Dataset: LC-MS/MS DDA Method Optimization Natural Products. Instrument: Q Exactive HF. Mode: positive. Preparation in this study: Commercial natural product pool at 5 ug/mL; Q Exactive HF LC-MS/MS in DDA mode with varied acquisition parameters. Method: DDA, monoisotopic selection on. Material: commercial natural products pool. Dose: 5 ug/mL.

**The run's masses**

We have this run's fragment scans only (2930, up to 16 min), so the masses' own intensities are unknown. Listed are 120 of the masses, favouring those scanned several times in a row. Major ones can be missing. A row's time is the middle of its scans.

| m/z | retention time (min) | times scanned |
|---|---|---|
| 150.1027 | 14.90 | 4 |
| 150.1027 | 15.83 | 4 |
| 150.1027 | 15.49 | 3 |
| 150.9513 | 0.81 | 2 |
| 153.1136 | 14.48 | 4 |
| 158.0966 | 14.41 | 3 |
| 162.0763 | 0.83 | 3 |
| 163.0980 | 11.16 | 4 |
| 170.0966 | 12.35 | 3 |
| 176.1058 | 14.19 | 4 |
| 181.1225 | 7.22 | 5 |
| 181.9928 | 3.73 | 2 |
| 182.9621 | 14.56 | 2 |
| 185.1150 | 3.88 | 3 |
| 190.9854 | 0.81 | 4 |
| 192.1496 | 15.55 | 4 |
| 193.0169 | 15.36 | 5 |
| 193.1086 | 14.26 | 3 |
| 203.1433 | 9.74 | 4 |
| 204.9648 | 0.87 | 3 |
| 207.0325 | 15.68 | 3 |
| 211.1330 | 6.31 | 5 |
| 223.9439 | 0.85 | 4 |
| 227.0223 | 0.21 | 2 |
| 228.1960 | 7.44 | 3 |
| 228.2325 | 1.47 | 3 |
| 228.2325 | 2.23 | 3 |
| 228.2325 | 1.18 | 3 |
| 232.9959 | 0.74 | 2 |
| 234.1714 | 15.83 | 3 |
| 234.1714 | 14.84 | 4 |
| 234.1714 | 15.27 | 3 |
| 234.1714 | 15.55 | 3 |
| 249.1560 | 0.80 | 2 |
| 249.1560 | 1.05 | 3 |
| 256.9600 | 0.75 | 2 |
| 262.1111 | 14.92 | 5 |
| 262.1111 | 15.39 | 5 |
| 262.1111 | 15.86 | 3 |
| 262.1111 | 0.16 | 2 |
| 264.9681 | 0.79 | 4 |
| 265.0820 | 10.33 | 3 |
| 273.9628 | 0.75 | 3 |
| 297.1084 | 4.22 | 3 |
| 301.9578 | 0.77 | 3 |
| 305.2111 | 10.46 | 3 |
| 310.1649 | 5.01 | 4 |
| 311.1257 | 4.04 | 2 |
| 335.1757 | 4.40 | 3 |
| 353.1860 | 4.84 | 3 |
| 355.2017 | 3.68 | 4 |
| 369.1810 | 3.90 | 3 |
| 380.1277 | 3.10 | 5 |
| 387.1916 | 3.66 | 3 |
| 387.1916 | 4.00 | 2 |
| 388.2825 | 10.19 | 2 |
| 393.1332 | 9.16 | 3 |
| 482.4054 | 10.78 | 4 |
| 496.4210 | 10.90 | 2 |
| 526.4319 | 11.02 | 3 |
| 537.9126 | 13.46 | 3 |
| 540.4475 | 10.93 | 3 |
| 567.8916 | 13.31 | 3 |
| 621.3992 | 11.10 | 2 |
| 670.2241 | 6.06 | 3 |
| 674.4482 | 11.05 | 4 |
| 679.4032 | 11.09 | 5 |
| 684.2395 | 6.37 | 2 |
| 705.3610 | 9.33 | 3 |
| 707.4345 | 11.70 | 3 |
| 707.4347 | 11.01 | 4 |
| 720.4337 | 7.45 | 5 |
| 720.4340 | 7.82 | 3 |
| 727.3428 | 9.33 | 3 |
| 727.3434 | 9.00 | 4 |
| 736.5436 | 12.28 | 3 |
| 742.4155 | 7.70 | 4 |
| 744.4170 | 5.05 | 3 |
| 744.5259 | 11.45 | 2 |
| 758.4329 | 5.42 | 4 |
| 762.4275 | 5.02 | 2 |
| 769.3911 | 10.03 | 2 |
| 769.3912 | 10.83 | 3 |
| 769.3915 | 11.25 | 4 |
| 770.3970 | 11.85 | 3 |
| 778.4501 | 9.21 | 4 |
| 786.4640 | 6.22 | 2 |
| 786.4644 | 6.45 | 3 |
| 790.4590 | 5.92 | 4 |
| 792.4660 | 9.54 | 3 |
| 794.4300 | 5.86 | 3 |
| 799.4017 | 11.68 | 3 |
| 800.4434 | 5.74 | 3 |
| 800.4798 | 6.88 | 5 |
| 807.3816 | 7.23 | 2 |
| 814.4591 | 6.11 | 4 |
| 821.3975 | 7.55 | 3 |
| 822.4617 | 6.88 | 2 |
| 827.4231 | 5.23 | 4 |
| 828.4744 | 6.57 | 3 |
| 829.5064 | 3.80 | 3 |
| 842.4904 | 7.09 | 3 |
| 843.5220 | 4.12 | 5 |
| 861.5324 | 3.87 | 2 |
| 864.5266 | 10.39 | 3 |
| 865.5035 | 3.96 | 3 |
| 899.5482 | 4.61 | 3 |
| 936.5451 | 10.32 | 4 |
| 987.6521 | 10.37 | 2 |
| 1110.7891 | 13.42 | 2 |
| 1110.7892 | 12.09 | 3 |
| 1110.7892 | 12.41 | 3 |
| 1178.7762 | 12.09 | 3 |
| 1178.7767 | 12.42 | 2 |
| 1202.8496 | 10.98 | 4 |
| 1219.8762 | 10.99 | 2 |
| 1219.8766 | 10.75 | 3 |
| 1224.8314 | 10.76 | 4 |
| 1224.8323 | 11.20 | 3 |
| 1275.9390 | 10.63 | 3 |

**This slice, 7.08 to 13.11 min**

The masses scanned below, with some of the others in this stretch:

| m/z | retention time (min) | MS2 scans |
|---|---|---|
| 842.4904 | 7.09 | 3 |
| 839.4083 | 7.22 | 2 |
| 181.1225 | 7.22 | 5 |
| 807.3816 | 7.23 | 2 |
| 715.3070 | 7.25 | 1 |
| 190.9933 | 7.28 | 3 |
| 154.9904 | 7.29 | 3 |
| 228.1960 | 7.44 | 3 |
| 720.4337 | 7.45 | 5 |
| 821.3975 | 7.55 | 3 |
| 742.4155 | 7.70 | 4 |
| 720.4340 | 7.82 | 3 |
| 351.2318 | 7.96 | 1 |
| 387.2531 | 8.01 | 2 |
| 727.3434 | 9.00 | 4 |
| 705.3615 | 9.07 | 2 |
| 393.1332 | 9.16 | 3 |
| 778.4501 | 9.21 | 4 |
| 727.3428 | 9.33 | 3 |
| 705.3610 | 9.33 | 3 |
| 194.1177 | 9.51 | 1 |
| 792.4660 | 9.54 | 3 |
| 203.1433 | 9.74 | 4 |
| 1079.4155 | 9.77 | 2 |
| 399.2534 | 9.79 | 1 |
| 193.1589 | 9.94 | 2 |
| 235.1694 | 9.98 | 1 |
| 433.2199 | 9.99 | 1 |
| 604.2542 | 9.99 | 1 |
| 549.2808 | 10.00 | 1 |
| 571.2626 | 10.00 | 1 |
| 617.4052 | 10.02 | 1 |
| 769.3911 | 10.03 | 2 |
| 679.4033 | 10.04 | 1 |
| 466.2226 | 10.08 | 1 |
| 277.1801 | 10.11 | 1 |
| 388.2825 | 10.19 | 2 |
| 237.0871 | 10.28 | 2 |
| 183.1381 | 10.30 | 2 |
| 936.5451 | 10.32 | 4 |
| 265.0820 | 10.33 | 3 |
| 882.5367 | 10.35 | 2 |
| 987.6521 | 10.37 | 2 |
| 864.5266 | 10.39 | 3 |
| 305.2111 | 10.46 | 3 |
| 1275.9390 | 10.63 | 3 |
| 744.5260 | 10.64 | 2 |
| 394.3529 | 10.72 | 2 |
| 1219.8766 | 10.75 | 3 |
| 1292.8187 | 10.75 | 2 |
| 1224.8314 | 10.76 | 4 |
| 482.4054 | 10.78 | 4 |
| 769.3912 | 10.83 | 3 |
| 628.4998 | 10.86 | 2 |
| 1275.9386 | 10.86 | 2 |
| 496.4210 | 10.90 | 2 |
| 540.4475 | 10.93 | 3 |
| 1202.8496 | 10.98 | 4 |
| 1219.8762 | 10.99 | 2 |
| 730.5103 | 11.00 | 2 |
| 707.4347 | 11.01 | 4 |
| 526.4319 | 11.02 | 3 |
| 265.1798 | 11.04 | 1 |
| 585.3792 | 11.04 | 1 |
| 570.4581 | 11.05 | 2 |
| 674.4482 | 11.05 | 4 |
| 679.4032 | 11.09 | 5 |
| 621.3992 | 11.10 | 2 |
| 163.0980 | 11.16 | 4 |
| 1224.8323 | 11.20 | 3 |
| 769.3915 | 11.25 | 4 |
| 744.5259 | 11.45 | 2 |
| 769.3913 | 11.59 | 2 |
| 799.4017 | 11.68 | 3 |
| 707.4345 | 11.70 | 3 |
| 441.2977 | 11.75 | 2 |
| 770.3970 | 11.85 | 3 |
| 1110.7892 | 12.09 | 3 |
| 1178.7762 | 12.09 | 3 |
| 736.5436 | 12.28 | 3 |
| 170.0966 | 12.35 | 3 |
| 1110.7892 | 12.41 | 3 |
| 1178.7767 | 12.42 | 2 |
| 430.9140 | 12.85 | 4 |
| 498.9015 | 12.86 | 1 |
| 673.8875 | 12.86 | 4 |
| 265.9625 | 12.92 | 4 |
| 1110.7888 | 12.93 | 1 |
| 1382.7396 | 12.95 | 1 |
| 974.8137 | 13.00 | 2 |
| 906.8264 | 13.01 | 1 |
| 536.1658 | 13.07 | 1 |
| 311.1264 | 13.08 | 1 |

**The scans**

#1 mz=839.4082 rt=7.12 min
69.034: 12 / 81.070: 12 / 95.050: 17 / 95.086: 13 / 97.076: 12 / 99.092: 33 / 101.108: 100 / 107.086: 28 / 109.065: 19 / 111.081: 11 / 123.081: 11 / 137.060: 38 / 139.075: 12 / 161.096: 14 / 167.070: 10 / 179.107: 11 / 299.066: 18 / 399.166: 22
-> C43H59N4O13+; most likely C43H58N4O13 as [M+H]+. No structure assigned. Estimated probability 0.93. Likely class: Naphthofurans.
Annotated peaks:
69.034 = C4H5O+
81.070 = C6H9+
95.050 = C6H7O+
95.086 = C7H11+
97.076 = C5H9N2+
99.092 = C5H11N2+
101.108 = C5H13N2+
107.086 = C8H11+
109.065 = C7H9O+
111.081 = C7H11O+
123.081 = C8H11O+
137.060 = C8H9O2+
139.075 = C8H11O2+
161.096 = C11H13O+
167.070 = C9H11O3+
179.107 = C11H15O2+
299.066 = C15H11N2O5+
Chance of each structure for C43H58N4O13 [M+H]+:
0.15 COC1C=COC2(C)Oc3c(C)c(O)c4c(O)c(c(C=NN5CCN(C)CC5)c(O)c4c3C2=O)NC(=O)C(C)=CC=CC(C)(O)C(O)C(C)C(O)C(C)C(OC(C)=O)C1C
0.08 COC1C=COC2(C)Oc3c(C)c(O)c4c(O)c(c(C=NN5CCN(C)CC5)c(O)c4c3C2=O)NC(=O)C(C)=CC=CC(CO)C(O)C(C)C(O)C(C)C(OC(C)=O)C1C
0.05 COC1C=COC2(C)Oc3c(C)c(O)c4c(O)c(c(C=NN5CCN(C)CC5)c(O)c4c3C2=O)NC(=O)C(C)=CC2OC2C(C)C(O)C(C)C(O)C(C)C(OC(C)=O)C1C
0.72 other

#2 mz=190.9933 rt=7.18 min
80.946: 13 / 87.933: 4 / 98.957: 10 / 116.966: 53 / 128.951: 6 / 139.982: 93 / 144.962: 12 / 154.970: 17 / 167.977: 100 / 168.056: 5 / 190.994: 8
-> Reads as inorganic or metal-containing ion. Estimated probability 0.80.

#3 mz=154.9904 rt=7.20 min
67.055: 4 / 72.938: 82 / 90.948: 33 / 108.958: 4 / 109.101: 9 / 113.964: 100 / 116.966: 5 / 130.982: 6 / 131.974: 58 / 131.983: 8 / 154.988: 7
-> Reads as inorganic or metal-containing ion. Estimated probability 0.80.

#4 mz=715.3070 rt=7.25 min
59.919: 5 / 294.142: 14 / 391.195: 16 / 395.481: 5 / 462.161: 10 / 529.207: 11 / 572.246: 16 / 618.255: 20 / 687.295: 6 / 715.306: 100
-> C35H44N6NaO9+; most likely C35H44N6O9 as [M+Na]+. No structure assigned. Estimated probability 0.80. Likely class: Peptidomimetics.
Annotated peaks:
462.161 = C18H25N5NaO8+
529.207 = C27H30N4NaO6+
572.246 = C26H37N4NaO9+•
618.255 = C30H37N5NaO8+ (C5H7NO lost)
715.306 = C35H44N6NaO9+ (precursor)

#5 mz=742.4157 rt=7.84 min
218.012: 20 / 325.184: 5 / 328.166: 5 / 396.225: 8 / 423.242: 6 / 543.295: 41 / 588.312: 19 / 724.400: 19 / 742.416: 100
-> Likely Carfilzomib, CC(C)CC(NC(=O)C(CCc1ccccc1)NC(=O)CN1CCOCC1)C(=O)NC(Cc1ccccc1)C(=O)NC(CC(C)C)C(=O)C1(C)CO1 or a close isomer (C40H57N5O7, [M+Na]+). Estimated probability 0.72. Likely class: Polypeptides.
Annotated peaks:
325.184 = C24H23N+•
328.166 = C18H22N3O3+
396.225 = C18H30N5O5+
423.242 = C27H32N2NaO+
543.295 = C30H40N4NaO4+
742.416 = C40H57N5NaO7+ (precursor)

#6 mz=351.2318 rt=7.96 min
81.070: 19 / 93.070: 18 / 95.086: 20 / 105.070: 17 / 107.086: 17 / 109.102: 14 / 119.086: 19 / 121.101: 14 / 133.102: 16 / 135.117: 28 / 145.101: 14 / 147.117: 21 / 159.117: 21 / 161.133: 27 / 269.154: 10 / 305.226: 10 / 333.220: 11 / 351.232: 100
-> The ion is C24H31O2+. Estimated probability 1.00.
Annotated peaks:
81.070 = C6H9+
93.070 = C7H9+
95.086 = C7H11+
105.070 = C8H9+
107.086 = C8H11+
109.102 = C8H13+
119.086 = C9H11+
121.101 = C9H13+
133.102 = C10H13+
135.117 = C10H15+
145.101 = C11H13+
147.117 = C11H15+
159.117 = C12H15+
161.133 = C12H17+
269.154 = C18H21O2+ (C6H10 lost)
305.226 = C23H29+ (CH2O2 lost)
351.232 = C24H31O2+ (precursor)

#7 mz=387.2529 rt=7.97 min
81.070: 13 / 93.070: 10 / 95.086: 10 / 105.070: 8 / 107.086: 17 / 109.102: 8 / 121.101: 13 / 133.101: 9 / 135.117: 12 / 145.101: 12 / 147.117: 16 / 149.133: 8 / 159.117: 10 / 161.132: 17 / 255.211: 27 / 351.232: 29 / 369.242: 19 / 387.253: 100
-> [M+H]+, C24H34O4, CC12CCC(O)CC1CCC1C2CCC2(C)C(c3ccc(=O)oc3)CCC12O, Bufalin [level 2].
Annotated peaks:
81.070 = C6H9+
93.070 = C7H9+
95.086 = C7H11+
105.070 = C8H9+
107.086 = C8H11+
109.102 = C8H13+
121.101 = C9H13+
133.101 = C10H13+
135.117 = C10H15+
145.101 = C11H13+
147.117 = C11H15+
149.133 = C11H17+
159.117 = C12H15+
161.132 = C12H17+
255.211 = C19H27+
351.232 = C24H31O2+ (2 H2O lost)
369.242 = C24H33O3+ (H2O lost)
387.253 = C24H35O4+ (precursor)

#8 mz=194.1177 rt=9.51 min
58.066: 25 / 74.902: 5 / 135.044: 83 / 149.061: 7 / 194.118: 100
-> C11H16NO2+; most likely C11H15NO2 as [M+H]+. No structure assigned. Estimated probability 0.93.
Annotated peaks:
58.066 = C3H8N+
135.044 = C8H7O2+ (C3H9N lost)
194.118 = C11H16NO2+ (precursor)
Chance of each structure for C11H15NO2 [M+H]+:
0.08 1,3-Benzodioxolylbutanamine, CCC(N)Cc1ccc2c(c1)OCO2
0.06 CNC(C)Cc1cccc(C(=O)O)c1 (in silico)
0.04 3-[[ethyl(methyl)amino]methyl]benzoic acid, CCN(C)Cc1cccc(C(=O)O)c1
0.82 other

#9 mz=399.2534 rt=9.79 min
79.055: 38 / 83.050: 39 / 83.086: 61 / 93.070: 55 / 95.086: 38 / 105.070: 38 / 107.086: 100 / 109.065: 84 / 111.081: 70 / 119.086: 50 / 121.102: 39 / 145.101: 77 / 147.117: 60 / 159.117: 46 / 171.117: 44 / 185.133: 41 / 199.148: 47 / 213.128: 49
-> Level 3: related to the [M+H-H2O]+ ion of Iloprost, CC#CCC(C)C(O)C=CC1C(O)CC2CC(=CCCCC(=O)O)CC21, with +C3H4O (+56.0262 Da). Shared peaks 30, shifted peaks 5. That gives C25H35O4+. Treat the relationship as a lead only.
Annotated peaks:
79.055 = C6H7+
93.070 = C7H9+
95.086 = C7H11+
105.070 = C8H9+
107.086 = C8H11+
111.081 = C7H11O+
119.086 = C9H11+
121.102 = C9H13+
145.101 = C11H13+
147.117 = C11H15+
159.117 = C12H15+
171.117 = C13H15+
185.133 = C14H17+
199.148 = C15H19+
213.128 = C15H17O+

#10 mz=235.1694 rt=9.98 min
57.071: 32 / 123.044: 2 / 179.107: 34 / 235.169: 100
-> [M+H]+ of C15H22O2; best candidate, uncertain: 3,5-Ditert-butyl-4-hydroxybenzaldehyde, CC(C)(C)c1cc(C=O)cc(C(C)(C)C)c1O. Estimated probability 0.59.
Annotated peaks:
57.071 = C4H9+
123.044 = C7H7O2+
179.107 = C11H15O2+ (C4H8 lost)
235.169 = C15H23O2+ (precursor)
Chance of each structure for C15H22O2 [M+H]+:
0.59 3,5-Ditert-butyl-4-hydroxybenzaldehyde, CC(C)(C)c1cc(C=O)cc(C(C)(C)C)c1O
0.06 3,5-Di-tert-butylsalicylaldehyde, CC(C)(C)c1cc(C=O)c(O)c(C(C)(C)C)c1
0.35 other

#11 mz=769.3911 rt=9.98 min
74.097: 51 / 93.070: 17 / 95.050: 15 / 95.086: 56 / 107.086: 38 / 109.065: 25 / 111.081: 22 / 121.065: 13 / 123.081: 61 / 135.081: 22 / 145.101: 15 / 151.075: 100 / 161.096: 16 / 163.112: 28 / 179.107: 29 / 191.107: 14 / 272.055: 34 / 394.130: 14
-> C41H57N2O12+; most likely C41H56N2O12 as [M+H]+. No structure assigned. Estimated probability 0.86.
Annotated peaks:
74.097 = C4H12N+
93.070 = C7H9+
95.050 = C6H7O+
95.086 = C7H11+
107.086 = C8H11+
109.065 = C7H9O+
111.081 = C7H11O+
121.065 = C8H9O+
123.081 = C8H11O+
135.081 = C9H11O+
145.101 = C11H13+
151.075 = C9H11O2+
161.096 = C11H13O+
163.112 = C11H15O+
179.107 = C11H15O2+
191.107 = C12H15O2+
272.055 = C14H10NO5+
394.130 = C22H20NO6+
Chance of each structure for C41H56N2O12 [M+H]+:
0.29 CCN(CC)C(=O)COc1cc2c(O)c3c(O)c(C)c4c(c13)C(=O)C(C)(OC=CC(OC)C(C)C(O)C(C)C(O)C(C)C(O)C(C)C=CC=C(C)C(=O)N2)O4
0.07 CCCNCc1c2c(O)c3c(O)c(C)c4c(c3c1O)C(=O)C(C)(OC=CC(OC)C(C)C(OC(C)=O)C(C)C(O)C(C)C(O)C(C)C=CC=C(C)C(=O)N2)O4
0.64 other

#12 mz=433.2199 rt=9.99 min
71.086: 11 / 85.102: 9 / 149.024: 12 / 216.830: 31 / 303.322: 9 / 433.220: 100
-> Ion formula probably C22H34NaO7+. A better scan would help confirm this.

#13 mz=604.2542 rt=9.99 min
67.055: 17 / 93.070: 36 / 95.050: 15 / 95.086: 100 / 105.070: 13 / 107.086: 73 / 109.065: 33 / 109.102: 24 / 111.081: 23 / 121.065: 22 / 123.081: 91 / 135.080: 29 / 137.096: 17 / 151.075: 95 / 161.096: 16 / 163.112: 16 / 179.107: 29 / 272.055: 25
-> Ion formula probably C34H38NO9+. Estimated probability 0.59.
Annotated peaks:
67.055 = C5H7+
93.070 = C7H9+
95.050 = C6H7O+
95.086 = C7H11+
105.070 = C8H9+
107.086 = C8H11+
109.065 = C7H9O+
109.102 = C8H13+
111.081 = C7H11O+
121.065 = C8H9O+
123.081 = C8H11O+
135.080 = C9H11O+
137.096 = C9H13O+
151.075 = C9H11O2+
161.096 = C11H13O+
163.112 = C11H15O+
179.107 = C11H15O2+
272.055 = C14H10NO5+
Chance of each structure for C34H41NO11 [M+H-2H2O]+:
0.10 Demethyl-desacetyl-rifamycin S, CC1=CC=CC(C)C(O)C(C)C(O)C(C)C(O)C(C)C(O)C=COC2(C)Oc3c(C)c(O)c4c(c3C2=O)C(=O)C=C(NC1=O)C4=O
0.90 other

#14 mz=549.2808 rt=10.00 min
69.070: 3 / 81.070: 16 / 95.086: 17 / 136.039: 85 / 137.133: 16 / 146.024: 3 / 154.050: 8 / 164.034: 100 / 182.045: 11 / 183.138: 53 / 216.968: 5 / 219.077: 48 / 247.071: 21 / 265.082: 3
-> Antimycin A, C28H40N2O9, [M+H]+, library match (level 2). SMILES CCCCCCC1C(=O)OC(C)C(NC(=O)c2cccc(NC=O)c2O)C(=O)OC(C)C1OC(=O)CC(C)C. Class: Organic acids and derivatives > Carboxylic acids and derivatives.
Annotated peaks:
81.070 = C6H9+
95.086 = C7H11+
136.039 = C7H6NO2+
137.133 = C10H17+
154.050 = C7H8NO3+
164.034 = C8H6NO3+
182.045 = C8H8NO4+
183.138 = C11H19O2+
219.077 = C11H11N2O3+
247.071 = C12H11N2O4+
265.082 = C12H13N2O5+

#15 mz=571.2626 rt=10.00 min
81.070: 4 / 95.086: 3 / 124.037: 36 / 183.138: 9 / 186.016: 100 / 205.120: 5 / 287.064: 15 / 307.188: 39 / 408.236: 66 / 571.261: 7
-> Comes out with scan 14, and the two masses fit one molecule, C28H40N2O9, as [M+H]+ there and [M+Na]+ here. [M+Na]+ of C28H40N2O9; best candidate, uncertain: Antimycin A, CCCCCCC1C(=O)OC(C)C(NC(=O)c2cccc(NC=O)c2O)C(=O)OC(C)C1OC(=O)CC(C)C. Estimated probability 0.65. Likely class: Benzene and substituted derivatives.
Annotated peaks:
124.037 = C4H7NNaO2+
183.138 = C11H19O2+
186.016 = C8H5NNaO3+
205.120 = C11H18NaO2+
287.064 = C12H12N2NaO5+
408.236 = C20H35NNaO6+
571.261 = C28H40N2NaO9+ (precursor)
Chance of each structure for C28H40N2O9 [M+Na]+:
0.65 Antimycin A, CCCCCCC1C(=O)OC(C)C(NC(=O)c2cccc(NC=O)c2O)C(=O)OC(C)C1OC(=O)CC(C)C
0.14 Antimycin A1a, CCCCCCC1C(=O)OC(C)C(NC(=O)c2cccc(NC=O)c2O)C(=O)OC(C)C1OC(=O)C(C)CC
0.03 CCCCCCC1C(=O)OC(C)C(NC(=O)c2cccc(NC=O)c2O)C(=O)OC(C)C1C(C)(CC)C(=O)O
0.18 other

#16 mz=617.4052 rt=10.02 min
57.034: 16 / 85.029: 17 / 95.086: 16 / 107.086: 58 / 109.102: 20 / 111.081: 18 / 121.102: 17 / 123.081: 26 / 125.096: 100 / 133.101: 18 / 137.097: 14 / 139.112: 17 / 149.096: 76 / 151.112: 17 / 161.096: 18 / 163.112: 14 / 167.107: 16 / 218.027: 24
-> Ion formula probably C36H57O8+. Estimated probability 0.58.
Annotated peaks:
57.034 = C3H5O+
85.029 = C4H5O2+
95.086 = C7H11+
107.086 = C8H11+
109.102 = C8H13+
111.081 = C7H11O+
121.102 = C9H13+
123.081 = C8H11O+
125.096 = C8H13O+
133.101 = C10H13+
137.097 = C9H13O+
139.112 = C9H15O+
149.096 = C10H13O+
151.112 = C10H15O+
161.096 = C11H13O+
163.112 = C11H15O+
167.107 = C10H15O2+

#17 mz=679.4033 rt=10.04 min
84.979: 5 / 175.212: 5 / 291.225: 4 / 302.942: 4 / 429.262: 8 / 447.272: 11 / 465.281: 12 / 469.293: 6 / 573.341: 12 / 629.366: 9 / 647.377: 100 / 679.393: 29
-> C35H60NaO11+; most likely C35H60O11 as [M+Na]+. No structure assigned. Estimated probability 0.98. Likely class: Fatty Acyls.
Annotated peaks:
429.262 = C24H38NaO5+
447.272 = C24H40NaO6+
469.293 = C27H42NaO5+
573.341 = C31H50NaO8+
647.377 = C34H56NaO10+ (CH4O lost)
Chance of each structure for C35H60O11 [M+Na]+:
0.51 Monensin B, COC(C(C)C(=O)O)C(C)C1OC2(CCC(C)(C3CCC(C)(C4OC(C5OC(O)(CO)C(C)CC5C)CC4C)O3)O2)CC(O)C1C
0.03 COC(C(C)C(=O)O)C(C)C1OC2(CCC(C)(C3CCC(C)(C4OC(C5OC(C)(O)C(C)CC5C)CC4(C)O)O3)O2)CC(O)C1C (in silico)
0.46 other

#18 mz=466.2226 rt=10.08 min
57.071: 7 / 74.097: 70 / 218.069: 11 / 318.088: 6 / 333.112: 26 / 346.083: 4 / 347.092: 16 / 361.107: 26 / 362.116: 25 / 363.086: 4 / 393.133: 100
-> C27H32NO6+; most likely C27H31NO6 as [M+H]+. No structure assigned. Estimated probability 0.89.
Annotated peaks:
57.071 = C4H9+
74.097 = C4H12N+
333.112 = C21H17O4+
362.116 = C22H18O5+•
393.133 = C23H21O6+ (C4H11N lost)

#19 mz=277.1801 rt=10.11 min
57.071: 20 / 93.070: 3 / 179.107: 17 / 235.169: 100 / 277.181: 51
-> Tentatively (2,6-ditert-butyl-4-formylphenyl) acetate, CC(=O)Oc1c(C(C)(C)C)cc(C=O)cc1C(C)(C)C or a related isomer (C17H24O3, [M+H]+). Estimated probability 0.50.
Annotated peaks:
57.071 = C4H9+
179.107 = C11H15O2+ (C6H10O lost)
235.169 = C15H23O2+ (C2H2O lost)
277.181 = C17H25O3+ (precursor)
Chance of each structure for C17H24O3 [M+H]+:
0.35 (2,6-ditert-butyl-4-formylphenyl) acetate, CC(=O)Oc1c(C(C)(C)C)cc(C=O)cc1C(C)(C)C
0.05 (2,4-ditert-butyl-6-formylphenyl) acetate, CC(=O)Oc1c(C=O)cc(C(C)(C)C)cc1C(C)(C)C
0.03 (3,6-ditert-butyl-2-formylphenyl) acetate, CC(=O)Oc1c(C(C)(C)C)ccc(C(C)(C)C)c1C=O
0.03 CC(=O)OC=C1C=C(C(C)(C)C)C(=O)C(C(C)(C)C)=C1
0.54 other

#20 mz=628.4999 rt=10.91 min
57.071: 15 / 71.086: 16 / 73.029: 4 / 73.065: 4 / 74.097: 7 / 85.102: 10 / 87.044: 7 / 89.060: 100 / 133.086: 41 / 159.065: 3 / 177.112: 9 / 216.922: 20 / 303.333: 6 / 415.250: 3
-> C32H70NO10+; most likely C32H66O10 as [M+NH4]+. No structure assigned. Estimated probability 0.93. Likely class: Organooxygen compounds.
Annotated peaks:
57.071 = C4H9+
71.086 = C5H11+
73.065 = C4H9O+
85.102 = C6H13+
87.044 = C4H7O2+
89.060 = C4H9O2+
133.086 = C6H13O3+
177.112 = C8H17O4+
Chance of each structure for C32H66O10 [M+NH4]+:
0.50 CCCCCCCCCCCCCCOCCOCCOCCOCCOCCOCCOCCOCCOCCO
0.50 other

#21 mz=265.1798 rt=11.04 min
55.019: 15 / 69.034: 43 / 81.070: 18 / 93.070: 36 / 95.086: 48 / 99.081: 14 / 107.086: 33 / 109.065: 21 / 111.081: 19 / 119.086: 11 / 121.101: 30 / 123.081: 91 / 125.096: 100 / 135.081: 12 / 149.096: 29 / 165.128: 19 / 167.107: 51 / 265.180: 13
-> The ion is C16H25O3+. Possibly formed in the source. Estimated probability 0.97.
Annotated peaks:
55.019 = C3H3O+
69.034 = C4H5O+
81.070 = C6H9+
93.070 = C7H9+
95.086 = C7H11+
99.081 = C6H11O+
107.086 = C8H11+
109.065 = C7H9O+
111.081 = C7H11O+
119.086 = C9H11+
121.101 = C9H13+
123.081 = C8H11O+
125.096 = C8H13O+
135.081 = C9H11O+
149.096 = C10H13O+
165.128 = C11H17O+
167.107 = C10H15O2+ (C6H10O lost)
265.180 = C16H25O3+ (precursor)

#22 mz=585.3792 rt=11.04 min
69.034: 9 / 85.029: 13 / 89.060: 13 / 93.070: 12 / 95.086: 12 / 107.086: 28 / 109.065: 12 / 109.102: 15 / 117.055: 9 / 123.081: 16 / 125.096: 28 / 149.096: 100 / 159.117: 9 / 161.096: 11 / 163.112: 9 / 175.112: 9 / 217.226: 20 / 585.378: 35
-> The ion is C35H53O7+. Estimated probability 0.99.
Annotated peaks:
69.034 = C4H5O+
85.029 = C4H5O2+
93.070 = C7H9+
95.086 = C7H11+
107.086 = C8H11+
109.065 = C7H9O+
109.102 = C8H13+
117.055 = C5H9O3+
123.081 = C8H11O+
125.096 = C8H13O+
149.096 = C10H13O+
159.117 = C12H15+
161.096 = C11H13O+
163.112 = C11H15O+
175.112 = C12H15O+
585.378 = C35H53O7+ (precursor)

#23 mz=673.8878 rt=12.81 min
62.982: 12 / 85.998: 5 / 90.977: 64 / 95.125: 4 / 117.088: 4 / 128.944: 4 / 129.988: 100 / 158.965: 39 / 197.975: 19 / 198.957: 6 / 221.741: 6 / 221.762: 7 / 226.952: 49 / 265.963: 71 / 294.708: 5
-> Reads as inorganic or metal-containing ion. Estimated probability 0.80.

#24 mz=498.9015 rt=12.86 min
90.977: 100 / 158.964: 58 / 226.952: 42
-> Reads as salt cluster ion. Estimated probability 0.96.

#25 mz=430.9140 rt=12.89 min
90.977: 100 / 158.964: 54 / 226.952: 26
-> Reads as salt cluster ion. Estimated probability 0.84.

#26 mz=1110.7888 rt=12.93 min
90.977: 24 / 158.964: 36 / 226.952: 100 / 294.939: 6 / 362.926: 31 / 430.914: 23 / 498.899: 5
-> Reads as salt cluster ion. Estimated probability 0.89.

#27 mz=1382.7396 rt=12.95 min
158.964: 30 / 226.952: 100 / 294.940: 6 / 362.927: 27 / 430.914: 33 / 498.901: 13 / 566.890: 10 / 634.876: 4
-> Reads as salt cluster ion. Estimated probability 0.69.

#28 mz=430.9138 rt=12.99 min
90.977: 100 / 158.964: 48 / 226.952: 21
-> Reads as salt cluster ion. Estimated probability 0.84.

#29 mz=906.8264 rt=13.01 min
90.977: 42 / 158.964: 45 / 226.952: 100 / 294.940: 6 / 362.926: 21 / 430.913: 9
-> Reads as salt cluster ion. A better scan would help confirm this. Estimated probability 0.70.

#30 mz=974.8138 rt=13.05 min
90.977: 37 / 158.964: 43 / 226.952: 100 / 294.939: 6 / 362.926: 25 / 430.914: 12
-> Reads as salt cluster ion. Estimated probability 0.88.

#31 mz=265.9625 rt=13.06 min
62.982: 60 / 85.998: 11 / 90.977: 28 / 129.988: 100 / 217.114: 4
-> Reads as inorganic or metal-containing ion. Estimated probability 0.80.

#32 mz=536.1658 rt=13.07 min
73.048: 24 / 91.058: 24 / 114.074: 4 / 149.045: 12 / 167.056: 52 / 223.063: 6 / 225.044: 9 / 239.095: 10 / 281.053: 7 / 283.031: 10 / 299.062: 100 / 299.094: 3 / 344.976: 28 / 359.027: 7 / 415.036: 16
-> Reads as siloxane background ion. Estimated probability 0.95.

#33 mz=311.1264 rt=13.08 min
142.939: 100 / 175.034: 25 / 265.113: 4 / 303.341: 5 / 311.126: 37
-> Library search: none. Ranked ion formulas (unconfirmed): C13H28O2PS2+, score 0.08.

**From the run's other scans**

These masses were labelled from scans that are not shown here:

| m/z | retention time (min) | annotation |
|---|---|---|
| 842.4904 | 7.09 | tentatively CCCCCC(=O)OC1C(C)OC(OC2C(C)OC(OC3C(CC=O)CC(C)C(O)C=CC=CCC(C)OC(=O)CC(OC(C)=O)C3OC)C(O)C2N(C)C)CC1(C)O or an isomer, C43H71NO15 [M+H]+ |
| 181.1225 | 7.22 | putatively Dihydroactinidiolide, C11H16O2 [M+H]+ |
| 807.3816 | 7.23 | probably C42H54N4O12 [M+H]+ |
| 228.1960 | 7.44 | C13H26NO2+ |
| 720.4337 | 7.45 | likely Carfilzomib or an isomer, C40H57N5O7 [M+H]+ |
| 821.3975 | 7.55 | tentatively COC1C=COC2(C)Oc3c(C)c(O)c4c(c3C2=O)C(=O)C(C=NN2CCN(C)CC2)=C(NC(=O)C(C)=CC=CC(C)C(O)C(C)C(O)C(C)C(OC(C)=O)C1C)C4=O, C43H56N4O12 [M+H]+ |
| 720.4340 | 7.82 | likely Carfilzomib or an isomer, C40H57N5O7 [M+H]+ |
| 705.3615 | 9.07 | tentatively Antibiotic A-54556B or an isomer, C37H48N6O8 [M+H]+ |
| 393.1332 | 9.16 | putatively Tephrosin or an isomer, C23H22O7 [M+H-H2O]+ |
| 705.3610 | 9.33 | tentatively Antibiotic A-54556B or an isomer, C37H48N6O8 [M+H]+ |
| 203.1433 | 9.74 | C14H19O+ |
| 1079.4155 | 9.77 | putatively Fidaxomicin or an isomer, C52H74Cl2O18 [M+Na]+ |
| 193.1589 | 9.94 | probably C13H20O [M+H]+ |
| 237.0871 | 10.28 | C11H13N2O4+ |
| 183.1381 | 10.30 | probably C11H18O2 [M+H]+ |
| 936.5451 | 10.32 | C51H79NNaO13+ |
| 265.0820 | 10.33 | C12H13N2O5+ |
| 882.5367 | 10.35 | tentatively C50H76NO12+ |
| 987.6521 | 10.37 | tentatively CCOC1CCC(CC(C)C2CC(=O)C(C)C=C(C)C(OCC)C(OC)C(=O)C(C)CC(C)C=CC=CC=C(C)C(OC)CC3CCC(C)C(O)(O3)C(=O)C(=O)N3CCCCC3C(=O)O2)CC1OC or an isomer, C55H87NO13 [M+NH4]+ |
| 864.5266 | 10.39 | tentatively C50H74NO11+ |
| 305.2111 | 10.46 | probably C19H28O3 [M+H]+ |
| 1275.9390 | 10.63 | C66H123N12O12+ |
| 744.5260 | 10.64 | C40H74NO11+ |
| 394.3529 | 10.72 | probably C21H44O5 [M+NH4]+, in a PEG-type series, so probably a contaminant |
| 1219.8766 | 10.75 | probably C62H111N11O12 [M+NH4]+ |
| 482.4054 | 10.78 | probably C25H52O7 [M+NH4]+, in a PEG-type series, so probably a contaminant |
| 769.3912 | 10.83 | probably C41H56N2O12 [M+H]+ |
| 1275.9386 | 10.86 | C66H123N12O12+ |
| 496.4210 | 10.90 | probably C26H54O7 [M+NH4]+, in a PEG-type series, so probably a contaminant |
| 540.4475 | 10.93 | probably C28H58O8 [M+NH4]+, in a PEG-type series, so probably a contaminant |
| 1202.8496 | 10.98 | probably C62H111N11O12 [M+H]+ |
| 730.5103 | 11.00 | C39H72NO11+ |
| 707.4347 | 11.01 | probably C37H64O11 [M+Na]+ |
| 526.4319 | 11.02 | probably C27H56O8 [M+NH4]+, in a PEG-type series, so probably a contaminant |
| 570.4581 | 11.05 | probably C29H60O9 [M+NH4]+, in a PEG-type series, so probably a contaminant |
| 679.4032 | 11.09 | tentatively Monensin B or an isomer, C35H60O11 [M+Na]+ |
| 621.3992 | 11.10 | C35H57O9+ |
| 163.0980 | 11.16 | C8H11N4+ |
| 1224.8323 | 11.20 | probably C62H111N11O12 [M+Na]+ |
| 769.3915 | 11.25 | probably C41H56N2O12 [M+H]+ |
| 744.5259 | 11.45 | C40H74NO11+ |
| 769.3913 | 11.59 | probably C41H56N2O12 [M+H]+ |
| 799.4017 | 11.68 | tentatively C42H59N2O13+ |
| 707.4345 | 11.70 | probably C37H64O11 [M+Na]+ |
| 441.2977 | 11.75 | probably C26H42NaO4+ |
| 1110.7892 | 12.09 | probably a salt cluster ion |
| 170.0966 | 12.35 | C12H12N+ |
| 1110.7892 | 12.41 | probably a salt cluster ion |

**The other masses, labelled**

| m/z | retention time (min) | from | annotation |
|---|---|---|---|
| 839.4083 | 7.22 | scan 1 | probably C43H58N4O13 [M+H]+ |
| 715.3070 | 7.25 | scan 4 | probably C35H44N6O9 [M+Na]+ |
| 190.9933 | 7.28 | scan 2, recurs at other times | probably an inorganic or metal-containing ion (perhaps background, or a peak's tail) |
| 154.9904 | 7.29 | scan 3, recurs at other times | probably an inorganic or metal-containing ion (perhaps background, or a peak's tail) |
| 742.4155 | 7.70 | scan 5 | likely Carfilzomib or an isomer, C40H57N5O7 [M+Na]+ |
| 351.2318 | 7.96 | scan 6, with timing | probably [M+H-2H2O]+ of the molecule that gives 387.2531 (putatively Bufalin) |
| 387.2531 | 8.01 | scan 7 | putatively Bufalin, C24H34O4 [M+H]+ |
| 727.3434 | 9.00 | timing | probably [M+Na]+ of the molecule that gives 705.3615 (tentatively Antibiotic A-54556B or an isomer) |
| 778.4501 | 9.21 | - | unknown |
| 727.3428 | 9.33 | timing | probably [M+Na]+ of the molecule that gives 705.3610 (tentatively Antibiotic A-54556B or an isomer) |
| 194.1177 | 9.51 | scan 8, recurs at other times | probably C11H15NO2 [M+H]+ (perhaps background, or a peak's tail) |
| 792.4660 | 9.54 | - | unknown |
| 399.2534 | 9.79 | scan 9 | C25H35O4+ |
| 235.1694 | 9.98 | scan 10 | tentatively 3,5-Ditert-butyl-4-hydroxybenzaldehyde, C15H22O2 [M+H]+, usually a lab contaminant |
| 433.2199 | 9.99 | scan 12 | tentatively C22H34NaO7+ |
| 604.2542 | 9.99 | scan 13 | tentatively C34H38NO9+ |
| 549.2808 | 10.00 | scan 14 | putatively Antimycin A, C28H40N2O9 [M+H]+ |
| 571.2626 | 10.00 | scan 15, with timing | probably [M+Na]+ of the molecule that gives 549.2808 (putatively Antimycin A) |
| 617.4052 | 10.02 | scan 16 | tentatively C36H57O8+ |
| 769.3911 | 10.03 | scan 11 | probably C41H56N2O12 [M+H]+ |
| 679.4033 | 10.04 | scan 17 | probably C35H60O11 [M+Na]+ |
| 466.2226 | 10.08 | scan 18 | probably C27H31NO6 [M+H]+ |
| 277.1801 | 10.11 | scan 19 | tentatively (2,6-ditert-butyl-4-formylphenyl) acetate or an isomer, C17H24O3 [M+H]+, usually a lab contaminant |
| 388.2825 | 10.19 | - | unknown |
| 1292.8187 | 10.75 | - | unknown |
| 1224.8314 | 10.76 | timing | probably [M+Na]+ of the molecule that gives 1219.8766 (C62H111N11O12) |
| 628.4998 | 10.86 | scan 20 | probably C32H66O10 [M+NH4]+, in a PEG-type series, so probably a contaminant |
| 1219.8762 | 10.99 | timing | probably [M+NH4]+ of the molecule that gives 1202.8496 (C62H111N11O12) |
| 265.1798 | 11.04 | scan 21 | C16H25O3+ |
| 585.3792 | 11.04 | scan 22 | C35H53O7+ |
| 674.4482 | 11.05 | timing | probably [M+NH4]+ of the molecule that gives 679.4032 (tentatively Monensin B or an isomer) |
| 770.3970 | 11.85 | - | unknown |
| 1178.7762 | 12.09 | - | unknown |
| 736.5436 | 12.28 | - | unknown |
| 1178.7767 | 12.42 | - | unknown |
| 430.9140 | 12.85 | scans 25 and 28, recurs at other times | probably a salt cluster ion (perhaps background, or a peak's tail) |
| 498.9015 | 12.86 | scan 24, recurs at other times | probably a salt cluster ion (perhaps background, or a peak's tail) |
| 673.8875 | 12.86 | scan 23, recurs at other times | probably an inorganic or metal-containing ion (perhaps background, or a peak's tail) |
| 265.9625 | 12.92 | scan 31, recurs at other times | probably an inorganic or metal-containing ion (perhaps background, or a peak's tail) |
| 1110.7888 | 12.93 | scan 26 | probably a salt cluster ion |
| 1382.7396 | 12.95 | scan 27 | probably a salt cluster ion |
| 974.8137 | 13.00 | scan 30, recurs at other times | probably a salt cluster ion (perhaps background, or a peak's tail) |
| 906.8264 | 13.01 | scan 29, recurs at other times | probably a salt cluster ion (perhaps background, or a peak's tail) |
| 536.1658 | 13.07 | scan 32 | probably a siloxane background ion |
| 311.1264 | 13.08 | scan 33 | unknown |

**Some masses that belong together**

- At 8.01 min, 2 masses probably come from one molecule, putatively Bufalin (C24H34O4): 387.2531 [M+H]+ and 351.2318 [M+H-2H2O]+.
- At 9.07 min, 2 masses probably come from one molecule, tentatively Antibiotic A-54556B or an isomer (C37H48N6O8): 705.3615 [M+H]+ and 727.3434 [M+Na]+.
- At 9.33 min, 2 masses probably come from one molecule, tentatively Antibiotic A-54556B or an isomer (C37H48N6O8): 705.3610 [M+H]+ and 727.3428 [M+Na]+.
- At 10.00 min, 2 masses probably come from one molecule, putatively Antimycin A (C28H40N2O9): 549.2808 [M+H]+ and 571.2626 [M+Na]+.
- At 10.75 min, 2 masses probably come from one molecule, C62H111N11O12: 1219.8766 [M+NH4]+ and 1224.8314 [M+Na]+.
- At 10.98 min, 2 masses probably come from one molecule, C62H111N11O12: 1202.8496 [M+H]+ and 1219.8762 [M+NH4]+.
- At 11.09 min, 2 masses probably come from one molecule, tentatively Monensin B or an isomer (C35H60O11): 679.4032 [M+Na]+ and 674.4482 [M+NH4]+.